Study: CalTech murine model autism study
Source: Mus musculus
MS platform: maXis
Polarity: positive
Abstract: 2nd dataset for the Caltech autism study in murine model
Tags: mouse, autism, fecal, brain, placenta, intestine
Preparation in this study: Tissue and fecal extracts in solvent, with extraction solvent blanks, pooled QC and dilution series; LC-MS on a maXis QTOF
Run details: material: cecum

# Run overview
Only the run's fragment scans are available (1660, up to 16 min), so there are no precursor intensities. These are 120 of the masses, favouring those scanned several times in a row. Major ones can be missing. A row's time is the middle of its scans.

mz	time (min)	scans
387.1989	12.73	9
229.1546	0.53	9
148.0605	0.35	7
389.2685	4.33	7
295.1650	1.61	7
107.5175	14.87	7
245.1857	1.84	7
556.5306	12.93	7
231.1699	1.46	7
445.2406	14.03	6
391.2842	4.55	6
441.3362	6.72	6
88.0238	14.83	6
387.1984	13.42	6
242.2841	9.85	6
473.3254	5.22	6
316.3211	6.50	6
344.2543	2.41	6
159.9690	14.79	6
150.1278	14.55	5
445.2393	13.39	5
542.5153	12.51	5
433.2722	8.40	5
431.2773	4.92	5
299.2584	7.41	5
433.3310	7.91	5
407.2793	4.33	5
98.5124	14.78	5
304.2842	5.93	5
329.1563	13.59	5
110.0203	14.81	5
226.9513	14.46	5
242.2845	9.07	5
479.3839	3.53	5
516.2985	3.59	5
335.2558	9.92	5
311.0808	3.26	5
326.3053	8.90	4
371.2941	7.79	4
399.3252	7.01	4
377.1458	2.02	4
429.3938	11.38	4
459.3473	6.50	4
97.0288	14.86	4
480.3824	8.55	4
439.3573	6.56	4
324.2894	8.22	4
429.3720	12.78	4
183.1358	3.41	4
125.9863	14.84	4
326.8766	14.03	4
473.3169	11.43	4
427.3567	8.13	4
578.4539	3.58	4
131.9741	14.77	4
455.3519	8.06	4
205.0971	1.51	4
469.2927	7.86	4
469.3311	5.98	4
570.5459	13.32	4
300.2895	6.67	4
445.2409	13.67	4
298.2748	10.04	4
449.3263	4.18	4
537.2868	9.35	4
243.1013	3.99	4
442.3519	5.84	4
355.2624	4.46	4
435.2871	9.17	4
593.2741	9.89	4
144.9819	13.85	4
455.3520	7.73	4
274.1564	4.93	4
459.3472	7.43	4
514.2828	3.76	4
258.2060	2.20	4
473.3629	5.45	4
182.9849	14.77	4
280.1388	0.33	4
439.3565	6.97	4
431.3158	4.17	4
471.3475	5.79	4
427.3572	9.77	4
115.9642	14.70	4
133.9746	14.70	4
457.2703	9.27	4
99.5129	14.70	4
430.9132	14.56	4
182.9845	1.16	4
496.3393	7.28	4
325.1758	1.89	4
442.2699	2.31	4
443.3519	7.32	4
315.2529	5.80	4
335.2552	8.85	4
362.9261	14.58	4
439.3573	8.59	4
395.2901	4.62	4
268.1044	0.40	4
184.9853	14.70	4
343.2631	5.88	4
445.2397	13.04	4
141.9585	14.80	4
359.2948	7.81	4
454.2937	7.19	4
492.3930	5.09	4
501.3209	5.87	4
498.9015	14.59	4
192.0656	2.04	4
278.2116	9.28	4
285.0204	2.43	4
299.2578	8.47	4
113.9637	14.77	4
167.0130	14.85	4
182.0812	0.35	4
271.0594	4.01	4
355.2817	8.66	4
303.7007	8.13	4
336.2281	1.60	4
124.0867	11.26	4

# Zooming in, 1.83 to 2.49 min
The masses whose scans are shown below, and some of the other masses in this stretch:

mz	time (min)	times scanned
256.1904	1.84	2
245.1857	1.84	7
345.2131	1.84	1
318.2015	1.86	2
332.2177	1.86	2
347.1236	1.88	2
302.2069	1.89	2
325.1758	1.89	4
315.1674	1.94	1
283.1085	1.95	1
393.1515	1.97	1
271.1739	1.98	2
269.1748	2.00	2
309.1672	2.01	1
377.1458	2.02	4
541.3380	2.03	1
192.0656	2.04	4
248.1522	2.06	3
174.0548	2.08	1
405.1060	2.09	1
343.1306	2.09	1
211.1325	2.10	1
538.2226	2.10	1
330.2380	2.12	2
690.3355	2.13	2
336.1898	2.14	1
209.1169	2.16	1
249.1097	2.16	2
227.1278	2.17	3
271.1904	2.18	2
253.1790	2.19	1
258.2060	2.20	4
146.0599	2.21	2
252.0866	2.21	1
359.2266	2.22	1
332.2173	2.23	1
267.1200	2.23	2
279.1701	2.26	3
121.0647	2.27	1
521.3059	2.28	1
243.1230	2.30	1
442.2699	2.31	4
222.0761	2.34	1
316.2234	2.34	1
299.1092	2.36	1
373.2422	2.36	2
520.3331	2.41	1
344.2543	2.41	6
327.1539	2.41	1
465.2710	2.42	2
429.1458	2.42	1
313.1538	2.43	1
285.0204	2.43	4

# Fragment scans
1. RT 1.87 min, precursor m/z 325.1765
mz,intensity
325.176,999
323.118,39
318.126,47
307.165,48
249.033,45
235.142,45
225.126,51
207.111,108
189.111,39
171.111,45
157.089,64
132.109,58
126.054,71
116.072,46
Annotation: Ranked ion formulas (unconfirmed): C16H25N2O5+, score 0.27. Precursor loses H2O to 307.165.

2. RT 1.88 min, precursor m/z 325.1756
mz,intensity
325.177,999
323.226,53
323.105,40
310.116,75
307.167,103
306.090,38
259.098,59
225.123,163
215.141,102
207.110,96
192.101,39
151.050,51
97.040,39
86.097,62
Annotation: Fragments with one fitting formula: 97.040 C4H5N2O+, 86.097 C5H12N+. Possible markers: 86.097 (leucine or isoleucine immonium).

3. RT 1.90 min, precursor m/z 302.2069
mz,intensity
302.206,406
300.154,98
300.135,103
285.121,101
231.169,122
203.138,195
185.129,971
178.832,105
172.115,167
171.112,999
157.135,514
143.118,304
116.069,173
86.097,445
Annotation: Ion formula probably C14H28N3O4+. A better scan would help confirm this. Confidence 0.81.
Annotated peaks: m/z 302.206 precursor | m/z 231.169 C11H23N2O3+ | m/z 203.138 C9H19N2O3+ | m/z 185.129 C9H17N2O2+ | m/z 171.112 C8H15N2O2+ | m/z 143.118 C7H15N2O+ | m/z 86.097 C5H12N+
Structure candidates for C14H27N3O4 [M+H]+, most likely first: Ile-Gly-Ile, CCC(C)C(N)C(=O)NCC(=O)NC(C(=O)O)C(C)CC (0.05) | Gly-Ile-Ile, CCC(C)C(NC(=O)C(NC(=O)CN)C(C)CC)C(=O)O (0.04) | CC(C)CC(N)C(=O)NCC(=O)NC(CC(C)C)C(=O)O (0.03) | Ile-Gly-Leu, CCC(C)C(N)C(=O)NCC(=O)NC(CC(C)C)C(=O)O (0.03) | other (0.85)

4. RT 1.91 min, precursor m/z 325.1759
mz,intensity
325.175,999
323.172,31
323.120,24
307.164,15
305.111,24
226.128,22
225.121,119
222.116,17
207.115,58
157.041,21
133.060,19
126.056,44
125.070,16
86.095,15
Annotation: Ranked ion formulas (unconfirmed): C16H25N2O5+, score 0.60. Top candidate: [M+H]+ of C16H24N2O5. Assuming C16H25N2O5+: assigned ions: 307.164 C16H23N2O4+, 225.121 C11H17N2O3+, 133.060 C4H9N2O3+, 126.056 C6H8NO2+, 125.070 C6H9N2O+. Precursor loses H2O to 307.164.

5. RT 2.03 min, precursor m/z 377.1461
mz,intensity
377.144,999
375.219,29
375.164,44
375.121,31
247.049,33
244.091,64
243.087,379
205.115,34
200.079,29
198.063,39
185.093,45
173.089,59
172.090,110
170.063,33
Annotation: Tentatively Riboflavin, Cc1cc2nc3c(=O)[nH]c(=O)nc-3n(CC(O)C(O)C(O)CO)c2cc1C (C17H20N4O6, [M+H]+). Confidence 0.59.
Annotated peaks: m/z 377.144 precursor | m/z 185.093 C8H13N2O3+
Structure candidates for C17H20N4O6 [M+H]+, most likely first: Riboflavin, Cc1cc2nc3c(=O)[nH]c(=O)nc-3n(CC(O)C(O)C(O)CO)c2cc1C (0.59) | Cc1ccc2c(nc3c(=O)[nH]c(=O)nc-3n2CC(O)C(O)C(O)CO)c1C (0.12) | other (0.29)

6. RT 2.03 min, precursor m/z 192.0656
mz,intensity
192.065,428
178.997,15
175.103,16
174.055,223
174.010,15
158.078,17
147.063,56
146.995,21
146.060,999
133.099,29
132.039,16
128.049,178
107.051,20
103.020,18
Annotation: Tentatively (2-oxo-2,3-dihydro-1H-indol-3-yl)acetic acid, O=C(O)CC1C(O)=Nc2ccccc21 (C10H9NO3, [M+H]+). A better scan would help confirm this. Confidence 0.57.
Annotated peaks: m/z 192.065 precursor | m/z 174.055 C10H8NO2+ | m/z 146.060 C9H8NO+ | m/z 128.049 C9H6N+
Structure candidates for C10H9NO3 [M+H]+, most likely first: (2-oxo-2,3-dihydro-1H-indol-3-yl)acetic acid, O=C(O)CC1C(O)=Nc2ccccc21 (0.57) | 5-hydroxyindole-3-acetic acid, O=C(O)Cc1c[nH]c2ccc(O)cc12 (0.04) | other (0.39)

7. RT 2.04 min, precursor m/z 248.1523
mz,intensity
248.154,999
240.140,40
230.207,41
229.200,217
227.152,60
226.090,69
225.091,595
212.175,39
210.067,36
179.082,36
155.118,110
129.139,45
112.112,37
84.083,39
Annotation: Fragments with one fitting formula: 129.139 C7H17N2+, 112.112 C7H14N+.

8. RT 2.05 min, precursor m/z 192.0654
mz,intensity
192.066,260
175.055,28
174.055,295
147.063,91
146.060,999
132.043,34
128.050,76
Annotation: [M+H]+ of C10H9NO3, probably (2-oxo-2,3-dihydro-1H-indol-3-yl)acetic acid, O=C(O)CC1C(O)=Nc2ccccc21. Confidence 0.78. Likely class: Indoles and derivatives.
Annotated peaks: m/z 192.066 precursor | m/z 174.055 C10H8NO2+ | m/z 146.060 C9H8NO+ | m/z 128.050 C9H6N+
Structure candidates for C10H9NO3 [M+H]+, most likely first: (2-oxo-2,3-dihydro-1H-indol-3-yl)acetic acid, O=C(O)CC1C(O)=Nc2ccccc21 (0.78) | 4-hydroxy-1,2-dihydroquinoline-2-carboxylic acid, O=C(O)C1C=C(O)c2ccccc2N1 (0.03) | other (0.19)

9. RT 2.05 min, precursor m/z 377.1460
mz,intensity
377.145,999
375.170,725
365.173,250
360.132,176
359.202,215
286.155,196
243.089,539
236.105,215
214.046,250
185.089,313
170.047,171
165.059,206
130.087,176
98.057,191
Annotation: Ion formula C17H21N4O6+; adduct and structure open. A better scan would help confirm this.

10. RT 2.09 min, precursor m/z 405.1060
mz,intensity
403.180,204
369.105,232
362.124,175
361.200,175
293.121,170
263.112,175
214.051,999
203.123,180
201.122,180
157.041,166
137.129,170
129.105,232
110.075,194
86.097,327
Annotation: Comes out with scan 8, and the two masses fit one molecule, C10H9NO3, as [M+H]+ there and [2M+Na]+ here. So this ion is probably C20H18N2NaO6+.

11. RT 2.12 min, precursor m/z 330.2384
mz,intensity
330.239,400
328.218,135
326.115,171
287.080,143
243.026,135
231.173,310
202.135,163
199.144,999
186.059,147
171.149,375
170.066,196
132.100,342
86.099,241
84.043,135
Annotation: Ion formula probably C16H32N3O4+.

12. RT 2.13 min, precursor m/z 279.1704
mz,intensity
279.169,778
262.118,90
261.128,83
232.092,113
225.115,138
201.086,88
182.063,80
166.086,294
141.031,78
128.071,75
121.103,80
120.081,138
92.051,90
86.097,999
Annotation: Tentatively H-Ile-Phe, CCC(C)C(N)C(=O)NC(Cc1ccccc1)C(=O)O or a related isomer (C15H22N2O3, [M+H]+). Confidence 0.58.
Annotated peaks: m/z 279.169 precursor | m/z 166.086 C9H12NO2+ | m/z 128.071 C6H10NO2+ | m/z 120.081 C8H10N+ | m/z 86.097 C5H12N+
Structure candidates for C15H22N2O3 [M+H]+, most likely first: H-Ile-Phe, CCC(C)C(N)C(=O)NC(Cc1ccccc1)C(=O)O (0.41) | H-Leu-Phe-OH, CC(C)CC(N)C(=O)NC(Cc1ccccc1)C(=O)O (0.09) | other (0.50)

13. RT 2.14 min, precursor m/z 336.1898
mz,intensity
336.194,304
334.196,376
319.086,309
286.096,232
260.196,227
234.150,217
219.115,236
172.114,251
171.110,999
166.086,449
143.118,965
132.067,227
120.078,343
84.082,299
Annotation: Ion formula probably C17H26N3O4+. A better scan would help confirm this.

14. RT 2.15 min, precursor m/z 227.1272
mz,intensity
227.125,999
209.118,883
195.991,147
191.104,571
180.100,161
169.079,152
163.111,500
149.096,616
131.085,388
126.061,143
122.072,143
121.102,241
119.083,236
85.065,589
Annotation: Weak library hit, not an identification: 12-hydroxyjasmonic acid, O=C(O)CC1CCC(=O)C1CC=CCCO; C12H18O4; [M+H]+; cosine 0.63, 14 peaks. Ranked ion formulas (unconfirmed): C12H19O4+, score 0.93. Top candidate: [M+H]+ of C12H18O4. Assuming C12H19O4+: fragment formulas: 209.118 C12H17O3+, 163.111 C11H15O+, 149.096 C10H13O+, 131.085 C10H11+, 85.065 C5H9O+. Precursor loses CH2O2 + H2O to 163.111.

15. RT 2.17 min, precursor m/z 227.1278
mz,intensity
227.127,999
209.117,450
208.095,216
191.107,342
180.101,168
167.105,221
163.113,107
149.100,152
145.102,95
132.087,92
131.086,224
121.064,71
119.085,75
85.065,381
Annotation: Tentatively 12-hydroxyjasmonic acid, O=C(O)CC1CCC(=O)C1CC=CCCO or a related isomer (C12H18O4, [M+H]+). Confidence 0.68.
Annotated peaks: m/z 227.127 precursor | m/z 209.117 C12H17O3+ | m/z 191.107 C12H15O2+ | m/z 145.102 C11H13+ | m/z 131.086 C10H11+ | m/z 121.064 C8H9O+ | m/z 119.085 C9H11+ | m/z 85.065 C5H9O+
Structure candidates for C12H18O4 [M+H]+, most likely first: 12-hydroxyjasmonic acid, O=C(O)CC1CCC(=O)C1CC=CCCO (0.44) | 4'-hydroxyjasmonic acid, CC(O)C=CCC1C(=O)CCC1CC(=O)O (0.03) | other (0.53)

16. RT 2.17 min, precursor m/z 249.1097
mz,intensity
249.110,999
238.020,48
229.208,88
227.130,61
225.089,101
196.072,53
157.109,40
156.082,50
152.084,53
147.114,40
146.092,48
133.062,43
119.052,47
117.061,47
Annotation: Comes out with scan 15, and the two masses fit one molecule, C12H18O4, as [M+H]+ there and [M+Na]+ here. So this ion is probably C12H18NaO4+.

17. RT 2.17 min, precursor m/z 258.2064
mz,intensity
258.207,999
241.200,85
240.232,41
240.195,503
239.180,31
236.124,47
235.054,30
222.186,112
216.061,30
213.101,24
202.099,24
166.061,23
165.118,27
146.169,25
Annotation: Ion C14H28NO3+, likely [M+H]+ of C14H27NO3; structure open. Confidence 0.87.
Annotated peaks: m/z 258.207 precursor | m/z 240.195 C14H26NO2+ | m/z 222.186 C14H24NO+

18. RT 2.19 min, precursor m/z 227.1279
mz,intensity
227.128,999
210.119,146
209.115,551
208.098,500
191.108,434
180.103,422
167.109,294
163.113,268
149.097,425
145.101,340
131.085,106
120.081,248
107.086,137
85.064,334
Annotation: Fragments with one fitting formula: 149.097 C10H13O+, 120.081 C8H10N+, 107.086 C8H11+. Possible markers: 120.081 (phenylalanine immonium).

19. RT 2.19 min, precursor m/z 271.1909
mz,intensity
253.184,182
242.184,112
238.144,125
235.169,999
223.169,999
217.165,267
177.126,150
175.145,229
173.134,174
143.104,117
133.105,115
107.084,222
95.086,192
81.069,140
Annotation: Ion C15H27O4+, likely [M+H]+ of C15H26O4; structure open. Confidence 0.70.
Annotated peaks: m/z 235.169 C15H23O2+ | m/z 223.169 C14H23O2+ | m/z 177.126 C12H17O+ | m/z 107.084 C8H11+ | m/z 95.086 C7H11+ | m/z 81.069 C6H9+

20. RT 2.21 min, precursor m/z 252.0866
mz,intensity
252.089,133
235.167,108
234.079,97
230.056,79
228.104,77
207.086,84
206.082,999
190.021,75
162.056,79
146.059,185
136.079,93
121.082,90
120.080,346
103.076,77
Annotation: Ion C12H14NO5+, likely [M+H]+ of C12H13NO5; structure open. Confidence 0.82.
Annotated peaks: m/z 252.089 precursor | m/z 206.082 C11H12NO3+ | m/z 162.056 C9H8NO2+ | m/z 146.059 C9H8NO+ | m/z 120.080 C8H10N+

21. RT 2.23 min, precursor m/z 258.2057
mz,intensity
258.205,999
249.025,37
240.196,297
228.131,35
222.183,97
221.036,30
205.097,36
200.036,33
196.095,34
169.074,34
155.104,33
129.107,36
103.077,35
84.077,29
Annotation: Ion C14H28NO3+, likely [M+H]+ of C14H27NO3; structure open. Confidence 0.81.
Annotated peaks: m/z 258.205 precursor | m/z 240.196 C14H26NO2+ | m/z 222.183 C14H24NO+

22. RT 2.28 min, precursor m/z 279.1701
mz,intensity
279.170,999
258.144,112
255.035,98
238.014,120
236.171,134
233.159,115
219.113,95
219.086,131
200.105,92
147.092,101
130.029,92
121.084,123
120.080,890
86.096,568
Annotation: Ion C15H23N2O3+, likely [M+H]+ of C15H22N2O3; structure open. Confidence 0.85.
Annotated peaks: m/z 279.170 precursor | m/z 219.113 C12H15N2O2+ | m/z 147.092 C9H11N2+ | m/z 120.080 C8H10N+ | m/z 86.096 C5H12N+

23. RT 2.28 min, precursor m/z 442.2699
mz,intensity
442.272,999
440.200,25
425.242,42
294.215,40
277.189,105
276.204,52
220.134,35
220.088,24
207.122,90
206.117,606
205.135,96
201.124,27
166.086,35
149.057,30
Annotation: Ion C25H36N3O4+, likely [M+H]+ of C25H35N3O4; structure open. Confidence 0.79.
Annotated peaks: m/z 442.272 precursor | m/z 425.242 C25H33N2O4+ | m/z 294.215 C16H28N3O2+ | m/z 277.189 C16H25N2O2+ | m/z 220.134 C13H18NO2+ | m/z 206.117 C12H16NO2+ | m/z 201.124 C9H17N2O3+ | m/z 166.086 C9H12NO2+
Structure candidates for C25H35N3O4 [M+H]+, most likely first: NCCCCN(CCCNC(=O)CCc1ccc(O)cc1)C(=O)CCc1ccc(O)cc1 (in silico) (0.13) | O=C(CCc1ccc(O)cc1)NCCCCNCCCNC(=O)CCc1ccc(O)cc1 (in silico) (0.05) | other (0.82)

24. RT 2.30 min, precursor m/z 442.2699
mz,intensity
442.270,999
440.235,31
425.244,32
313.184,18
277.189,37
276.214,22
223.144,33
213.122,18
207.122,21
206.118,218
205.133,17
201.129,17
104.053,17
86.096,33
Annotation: Ion formula probably C25H36N3O4+. Confidence 0.60.
Annotated peaks: m/z 442.270 precursor | m/z 425.244 C25H33N2O4+ | m/z 277.189 C16H25N2O2+ | m/z 276.214 C14H30NO4+ | m/z 223.144 C12H19N2O2+ | m/z 213.122 C10H17N2O3+ | m/z 206.118 C12H16NO2+ | m/z 205.133 C12H17N2O+ | m/z 201.129 C14H17O+ | m/z 86.096 C5H12N+

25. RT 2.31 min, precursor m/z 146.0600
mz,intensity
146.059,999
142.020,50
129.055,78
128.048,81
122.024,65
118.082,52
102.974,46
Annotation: Ion formula C9H8NO+; adduct and structure open.

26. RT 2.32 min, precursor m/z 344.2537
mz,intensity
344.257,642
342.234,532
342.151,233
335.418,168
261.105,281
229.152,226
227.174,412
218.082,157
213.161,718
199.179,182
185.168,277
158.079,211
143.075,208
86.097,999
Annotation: Ion formula probably C17H34N3O4+. A better scan would help confirm this. Some main peaks are unassigned, so the spectrum may be mixed.

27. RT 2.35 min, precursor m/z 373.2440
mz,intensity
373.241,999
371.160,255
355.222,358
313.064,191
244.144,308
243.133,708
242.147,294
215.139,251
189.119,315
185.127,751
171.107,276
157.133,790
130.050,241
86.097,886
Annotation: Ion formula probably C17H33N4O5+. Confidence 0.61.
Annotated peaks: m/z 373.241 precursor | m/z 244.144 C14H18N3O+ | m/z 243.133 C11H19N2O4+ | m/z 215.139 C10H19N2O3+ | m/z 185.127 C9H17N2O2+ | m/z 157.133 C8H17N2O+ | m/z 130.050 C5H8NO3+ | m/z 86.097 C5H12N+

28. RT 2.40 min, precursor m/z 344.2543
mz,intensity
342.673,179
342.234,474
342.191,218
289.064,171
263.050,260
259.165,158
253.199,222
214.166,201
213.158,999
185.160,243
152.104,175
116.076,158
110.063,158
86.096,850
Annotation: Ion formula probably C17H34N3O4+. A better scan would help confirm this. Some main peaks are unassigned, so the spectrum may be mixed.

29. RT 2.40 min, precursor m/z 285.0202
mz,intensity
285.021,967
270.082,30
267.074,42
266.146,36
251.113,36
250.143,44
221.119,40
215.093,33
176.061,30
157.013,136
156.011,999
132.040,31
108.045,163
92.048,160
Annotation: [M+H]+ of C10H9ClN4O2S, probably Sulfachloropyridazine, Nc1ccc(S(=O)(=O)Nc2ccc(Cl)nn2)cc1. A better scan would help confirm this. Confidence 0.74.
Annotated peaks: m/z 285.021 precursor | m/z 156.011 C6H6NO2S+ from *S(=O)(=O)c1ccc(N)cc1 | m/z 108.045 C6H6NO+
Structure candidates for C10H9ClN4O2S [M+H]+, most likely first: Sulfachloropyridazine, Nc1ccc(S(=O)(=O)Nc2ccc(Cl)nn2)cc1 (0.74) | Sulfaclozine, Nc1ccc(S(=O)(=O)Nc2cncc(Cl)n2)cc1 (0.10) | other (0.16)

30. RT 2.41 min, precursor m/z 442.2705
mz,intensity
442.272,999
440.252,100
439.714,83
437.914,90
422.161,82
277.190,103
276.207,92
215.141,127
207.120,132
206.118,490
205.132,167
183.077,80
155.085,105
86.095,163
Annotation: Ion formula probably C25H36N3O4+. A better scan would help confirm this.

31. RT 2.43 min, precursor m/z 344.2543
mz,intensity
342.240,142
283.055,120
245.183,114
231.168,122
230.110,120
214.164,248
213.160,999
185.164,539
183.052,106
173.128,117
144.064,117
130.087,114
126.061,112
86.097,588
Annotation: Ion formula probably C17H34N3O4+. Confidence 0.60.
Annotated peaks: m/z 245.183 C12H25N2O3+ | m/z 231.168 C11H23N2O3+ | m/z 213.160 C11H21N2O2+ | m/z 185.164 C10H21N2O+ | m/z 173.128 C8H17N2O2+ | m/z 86.097 C5H12N+

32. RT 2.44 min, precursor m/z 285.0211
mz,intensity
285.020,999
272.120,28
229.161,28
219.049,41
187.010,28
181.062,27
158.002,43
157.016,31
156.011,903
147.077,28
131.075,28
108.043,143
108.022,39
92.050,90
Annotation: [M+H]+ of C10H9ClN4O2S, probably Sulfachloropyridazine, Nc1ccc(S(=O)(=O)Nc2ccc(Cl)nn2)cc1. Confidence 0.75.
Annotated peaks: m/z 285.020 precursor | m/z 158.002 C4H4N3O2S+ | m/z 156.011 C6H6NO2S+ from *S(=O)(=O)c1ccc(N)cc1 | m/z 108.043 C6H6NO+ | m/z 92.050 C6H6N+ from *c1ccc(N)cc1
Structure candidates for C10H9ClN4O2S [M+H]+, most likely first: Sulfachloropyridazine, Nc1ccc(S(=O)(=O)Nc2ccc(Cl)nn2)cc1 (0.75) | Sulfaclozine, Nc1ccc(S(=O)(=O)Nc2cncc(Cl)n2)cc1 (0.11) | other (0.14)

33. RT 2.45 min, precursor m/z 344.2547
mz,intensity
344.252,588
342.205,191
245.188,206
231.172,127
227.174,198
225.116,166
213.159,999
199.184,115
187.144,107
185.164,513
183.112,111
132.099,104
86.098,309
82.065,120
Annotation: Ion C17H34N3O4+, likely [M+H]+ of C17H33N3O4; structure open. A better scan would help confirm this. Confidence 0.72.
Annotated peaks: m/z 344.252 precursor | m/z 227.174 C12H23N2O2+ | m/z 213.159 C11H21N2O2+ | m/z 187.144 C9H19N2O2+ | m/z 185.164 C10H21N2O+ | m/z 183.112 C9H15N2O2+ | m/z 82.065 C5H8N+
Structure candidates for C17H33N3O4 [M+H]+, most likely first: Ile-Val-Ile, CCC(C)C(N)C(=O)NC(C(=O)NC(C(=O)O)C(C)CC)C(C)C (0.17) | Leu-Val-Ile, CCC(C)C(NC(=O)C(NC(=O)C(N)CC(C)C)C(C)C)C(=O)O (0.06) | Ile-Val-Leu, CCC(C)C(N)C(=O)NC(C(=O)NC(CC(C)C)C(=O)O)C(C)C (0.05) | Leu-Val-Leu, CC(C)CC(N)C(=O)NC(C(=O)NC(CC(C)C)C(=O)O)C(C)C (0.04) | other (0.68)

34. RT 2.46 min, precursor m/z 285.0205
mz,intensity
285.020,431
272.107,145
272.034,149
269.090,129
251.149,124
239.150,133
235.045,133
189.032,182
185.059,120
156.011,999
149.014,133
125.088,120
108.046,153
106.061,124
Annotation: Tentatively Sulfachloropyridazine, Nc1ccc(S(=O)(=O)Nc2ccc(Cl)nn2)cc1 (C10H9ClN4O2S, [M+H]+).

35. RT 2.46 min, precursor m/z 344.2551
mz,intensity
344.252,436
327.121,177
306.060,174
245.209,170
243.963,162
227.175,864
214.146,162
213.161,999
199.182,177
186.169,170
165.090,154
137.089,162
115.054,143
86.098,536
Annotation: Ion formula probably C17H34N3O4+. A better scan would help confirm this.

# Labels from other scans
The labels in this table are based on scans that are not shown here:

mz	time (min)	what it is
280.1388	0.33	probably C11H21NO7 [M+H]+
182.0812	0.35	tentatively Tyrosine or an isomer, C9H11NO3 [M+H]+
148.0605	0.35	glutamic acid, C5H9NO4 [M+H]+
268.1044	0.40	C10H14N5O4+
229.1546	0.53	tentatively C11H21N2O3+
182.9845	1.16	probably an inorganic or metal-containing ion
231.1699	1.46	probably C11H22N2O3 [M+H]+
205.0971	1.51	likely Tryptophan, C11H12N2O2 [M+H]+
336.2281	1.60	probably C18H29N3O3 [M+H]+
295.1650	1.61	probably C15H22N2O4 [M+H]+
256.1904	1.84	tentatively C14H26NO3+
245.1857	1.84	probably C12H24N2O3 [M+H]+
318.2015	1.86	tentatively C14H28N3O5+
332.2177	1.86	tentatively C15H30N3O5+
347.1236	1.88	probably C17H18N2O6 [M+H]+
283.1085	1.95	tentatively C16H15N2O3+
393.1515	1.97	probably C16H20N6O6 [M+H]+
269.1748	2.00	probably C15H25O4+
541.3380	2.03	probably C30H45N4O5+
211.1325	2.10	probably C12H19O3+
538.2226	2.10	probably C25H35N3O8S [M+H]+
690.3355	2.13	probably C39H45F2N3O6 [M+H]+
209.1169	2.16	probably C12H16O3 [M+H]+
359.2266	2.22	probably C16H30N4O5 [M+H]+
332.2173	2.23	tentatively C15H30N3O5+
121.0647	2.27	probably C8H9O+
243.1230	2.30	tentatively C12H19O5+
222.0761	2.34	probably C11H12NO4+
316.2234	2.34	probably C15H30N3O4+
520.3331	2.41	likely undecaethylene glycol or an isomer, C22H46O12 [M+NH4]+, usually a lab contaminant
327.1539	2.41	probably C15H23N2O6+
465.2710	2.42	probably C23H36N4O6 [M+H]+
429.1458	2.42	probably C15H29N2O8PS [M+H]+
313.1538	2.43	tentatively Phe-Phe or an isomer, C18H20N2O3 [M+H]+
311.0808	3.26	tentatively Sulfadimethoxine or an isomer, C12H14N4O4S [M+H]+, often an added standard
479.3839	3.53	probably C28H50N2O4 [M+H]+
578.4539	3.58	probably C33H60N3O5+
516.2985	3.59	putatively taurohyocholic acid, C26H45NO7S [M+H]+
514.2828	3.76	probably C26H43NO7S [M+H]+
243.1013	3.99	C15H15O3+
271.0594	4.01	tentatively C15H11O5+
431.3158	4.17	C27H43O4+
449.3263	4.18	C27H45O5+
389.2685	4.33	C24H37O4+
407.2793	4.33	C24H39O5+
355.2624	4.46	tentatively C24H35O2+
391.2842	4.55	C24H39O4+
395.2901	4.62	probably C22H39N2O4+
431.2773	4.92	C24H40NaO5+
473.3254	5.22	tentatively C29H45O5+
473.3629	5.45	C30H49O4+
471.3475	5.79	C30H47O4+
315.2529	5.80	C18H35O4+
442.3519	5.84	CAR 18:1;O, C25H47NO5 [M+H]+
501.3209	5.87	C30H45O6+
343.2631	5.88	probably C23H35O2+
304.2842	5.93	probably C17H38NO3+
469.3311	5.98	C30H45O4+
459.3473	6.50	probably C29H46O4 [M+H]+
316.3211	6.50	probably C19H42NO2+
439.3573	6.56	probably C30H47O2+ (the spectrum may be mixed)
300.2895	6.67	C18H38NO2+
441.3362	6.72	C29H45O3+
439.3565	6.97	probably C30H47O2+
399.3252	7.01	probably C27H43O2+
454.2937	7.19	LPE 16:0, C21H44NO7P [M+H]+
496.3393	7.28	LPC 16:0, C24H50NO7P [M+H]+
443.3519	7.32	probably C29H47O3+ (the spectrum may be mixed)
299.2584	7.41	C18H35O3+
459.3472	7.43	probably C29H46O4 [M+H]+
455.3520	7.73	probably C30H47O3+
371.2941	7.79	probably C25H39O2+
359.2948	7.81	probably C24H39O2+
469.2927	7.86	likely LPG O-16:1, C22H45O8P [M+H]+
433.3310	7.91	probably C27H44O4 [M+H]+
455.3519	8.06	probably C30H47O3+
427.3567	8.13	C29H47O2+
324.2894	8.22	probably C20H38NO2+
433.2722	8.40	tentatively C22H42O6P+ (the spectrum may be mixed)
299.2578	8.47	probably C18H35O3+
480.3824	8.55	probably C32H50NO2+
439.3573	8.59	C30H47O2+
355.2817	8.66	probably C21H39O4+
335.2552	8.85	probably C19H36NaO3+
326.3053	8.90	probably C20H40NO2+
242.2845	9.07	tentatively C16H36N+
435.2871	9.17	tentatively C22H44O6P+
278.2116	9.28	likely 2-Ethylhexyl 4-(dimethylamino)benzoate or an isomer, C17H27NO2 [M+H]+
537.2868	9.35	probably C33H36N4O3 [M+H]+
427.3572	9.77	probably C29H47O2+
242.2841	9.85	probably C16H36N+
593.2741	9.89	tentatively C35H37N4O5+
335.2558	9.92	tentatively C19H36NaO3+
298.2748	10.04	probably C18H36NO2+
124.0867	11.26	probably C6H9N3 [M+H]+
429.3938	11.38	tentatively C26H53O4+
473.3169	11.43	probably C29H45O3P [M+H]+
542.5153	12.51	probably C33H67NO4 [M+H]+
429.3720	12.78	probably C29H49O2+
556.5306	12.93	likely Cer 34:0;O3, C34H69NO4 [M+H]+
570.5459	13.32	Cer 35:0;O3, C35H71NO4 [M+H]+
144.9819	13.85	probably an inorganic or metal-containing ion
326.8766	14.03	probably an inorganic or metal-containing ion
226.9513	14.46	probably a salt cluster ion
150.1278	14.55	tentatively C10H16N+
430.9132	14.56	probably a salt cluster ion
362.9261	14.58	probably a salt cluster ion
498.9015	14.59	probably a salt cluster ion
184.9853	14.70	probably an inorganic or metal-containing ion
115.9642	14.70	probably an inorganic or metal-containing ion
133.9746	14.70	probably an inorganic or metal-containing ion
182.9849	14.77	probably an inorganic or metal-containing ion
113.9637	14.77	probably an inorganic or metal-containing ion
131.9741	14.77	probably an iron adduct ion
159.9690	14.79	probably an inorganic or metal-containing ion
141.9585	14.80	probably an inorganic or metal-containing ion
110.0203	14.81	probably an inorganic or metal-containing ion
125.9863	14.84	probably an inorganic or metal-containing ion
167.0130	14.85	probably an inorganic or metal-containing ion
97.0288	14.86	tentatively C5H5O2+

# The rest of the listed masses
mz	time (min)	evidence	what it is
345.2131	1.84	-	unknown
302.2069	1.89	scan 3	tentatively C14H28N3O4+
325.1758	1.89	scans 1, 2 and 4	unknown
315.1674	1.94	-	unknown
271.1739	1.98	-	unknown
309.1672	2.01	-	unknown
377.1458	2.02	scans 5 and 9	tentatively Riboflavin, C17H20N4O6 [M+H]+
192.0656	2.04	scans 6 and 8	likely (2-oxo-2,3-dihydro-1H-indol-3-yl)acetic acid, C10H9NO3 [M+H]+
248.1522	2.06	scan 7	unknown
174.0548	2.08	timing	probably [M+H-H2O]+ of the molecule that gives 192.0656 (likely (2-oxo-2,3-dihydro-1H-indol-3-yl)acetic acid)
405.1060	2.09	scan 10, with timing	probably [2M+Na]+ of the molecule that gives 192.0656 (likely (2-oxo-2,3-dihydro-1H-indol-3-yl)acetic acid)
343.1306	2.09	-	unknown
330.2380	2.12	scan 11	tentatively C16H32N3O4+
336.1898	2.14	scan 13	tentatively C17H26N3O4+
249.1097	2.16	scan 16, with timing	probably [M+Na]+ of the molecule that gives 227.1278 (tentatively 12-hydroxyjasmonic acid or an isomer)
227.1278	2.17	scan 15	tentatively 12-hydroxyjasmonic acid or an isomer, C12H18O4 [M+H]+
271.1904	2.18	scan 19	probably C15H26O4 [M+H]+
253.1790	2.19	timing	probably [M+H-H2O]+ of the molecule that gives 271.1904 (C15H26O4)
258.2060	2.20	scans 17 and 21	probably C14H27NO3 [M+H]+
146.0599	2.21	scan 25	probably C9H8NO+
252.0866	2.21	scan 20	probably C12H13NO5 [M+H]+
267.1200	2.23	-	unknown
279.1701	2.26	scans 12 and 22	tentatively H-Ile-Phe or an isomer, C15H22N2O3 [M+H]+
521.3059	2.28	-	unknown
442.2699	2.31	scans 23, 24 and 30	probably C25H35N3O4 [M+H]+
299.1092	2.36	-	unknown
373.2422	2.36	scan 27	tentatively C17H33N4O5+
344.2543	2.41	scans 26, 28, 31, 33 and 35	probably C17H33N3O4 [M+H]+
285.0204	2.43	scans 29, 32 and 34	likely Sulfachloropyridazine, C10H9ClN4O2S [M+H]+, often an added standard
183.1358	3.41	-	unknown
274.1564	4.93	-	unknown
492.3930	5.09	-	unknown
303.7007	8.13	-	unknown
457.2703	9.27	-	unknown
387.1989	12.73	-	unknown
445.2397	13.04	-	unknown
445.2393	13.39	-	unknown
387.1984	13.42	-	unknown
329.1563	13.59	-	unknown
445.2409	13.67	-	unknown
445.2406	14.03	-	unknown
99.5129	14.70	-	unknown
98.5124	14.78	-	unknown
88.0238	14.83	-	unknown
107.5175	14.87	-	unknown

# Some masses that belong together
- At 2.04 min, 3 masses probably come from one molecule, likely (2-oxo-2,3-dihydro-1H-indol-3-yl)acetic acid (C10H9NO3): 192.0656 [M+H]+, 174.0548 [M+H-H2O]+ and 405.1060 [2M+Na]+.
- At 2.17 min, 2 masses probably come from one molecule, tentatively 12-hydroxyjasmonic acid or an isomer (C12H18O4): 227.1278 [M+H]+ and 249.1097 [M+Na]+.
- At 2.18 min, 2 masses probably come from one molecule, C15H26O4: 271.1904 [M+H]+ and 253.1790 [M+H-H2O]+.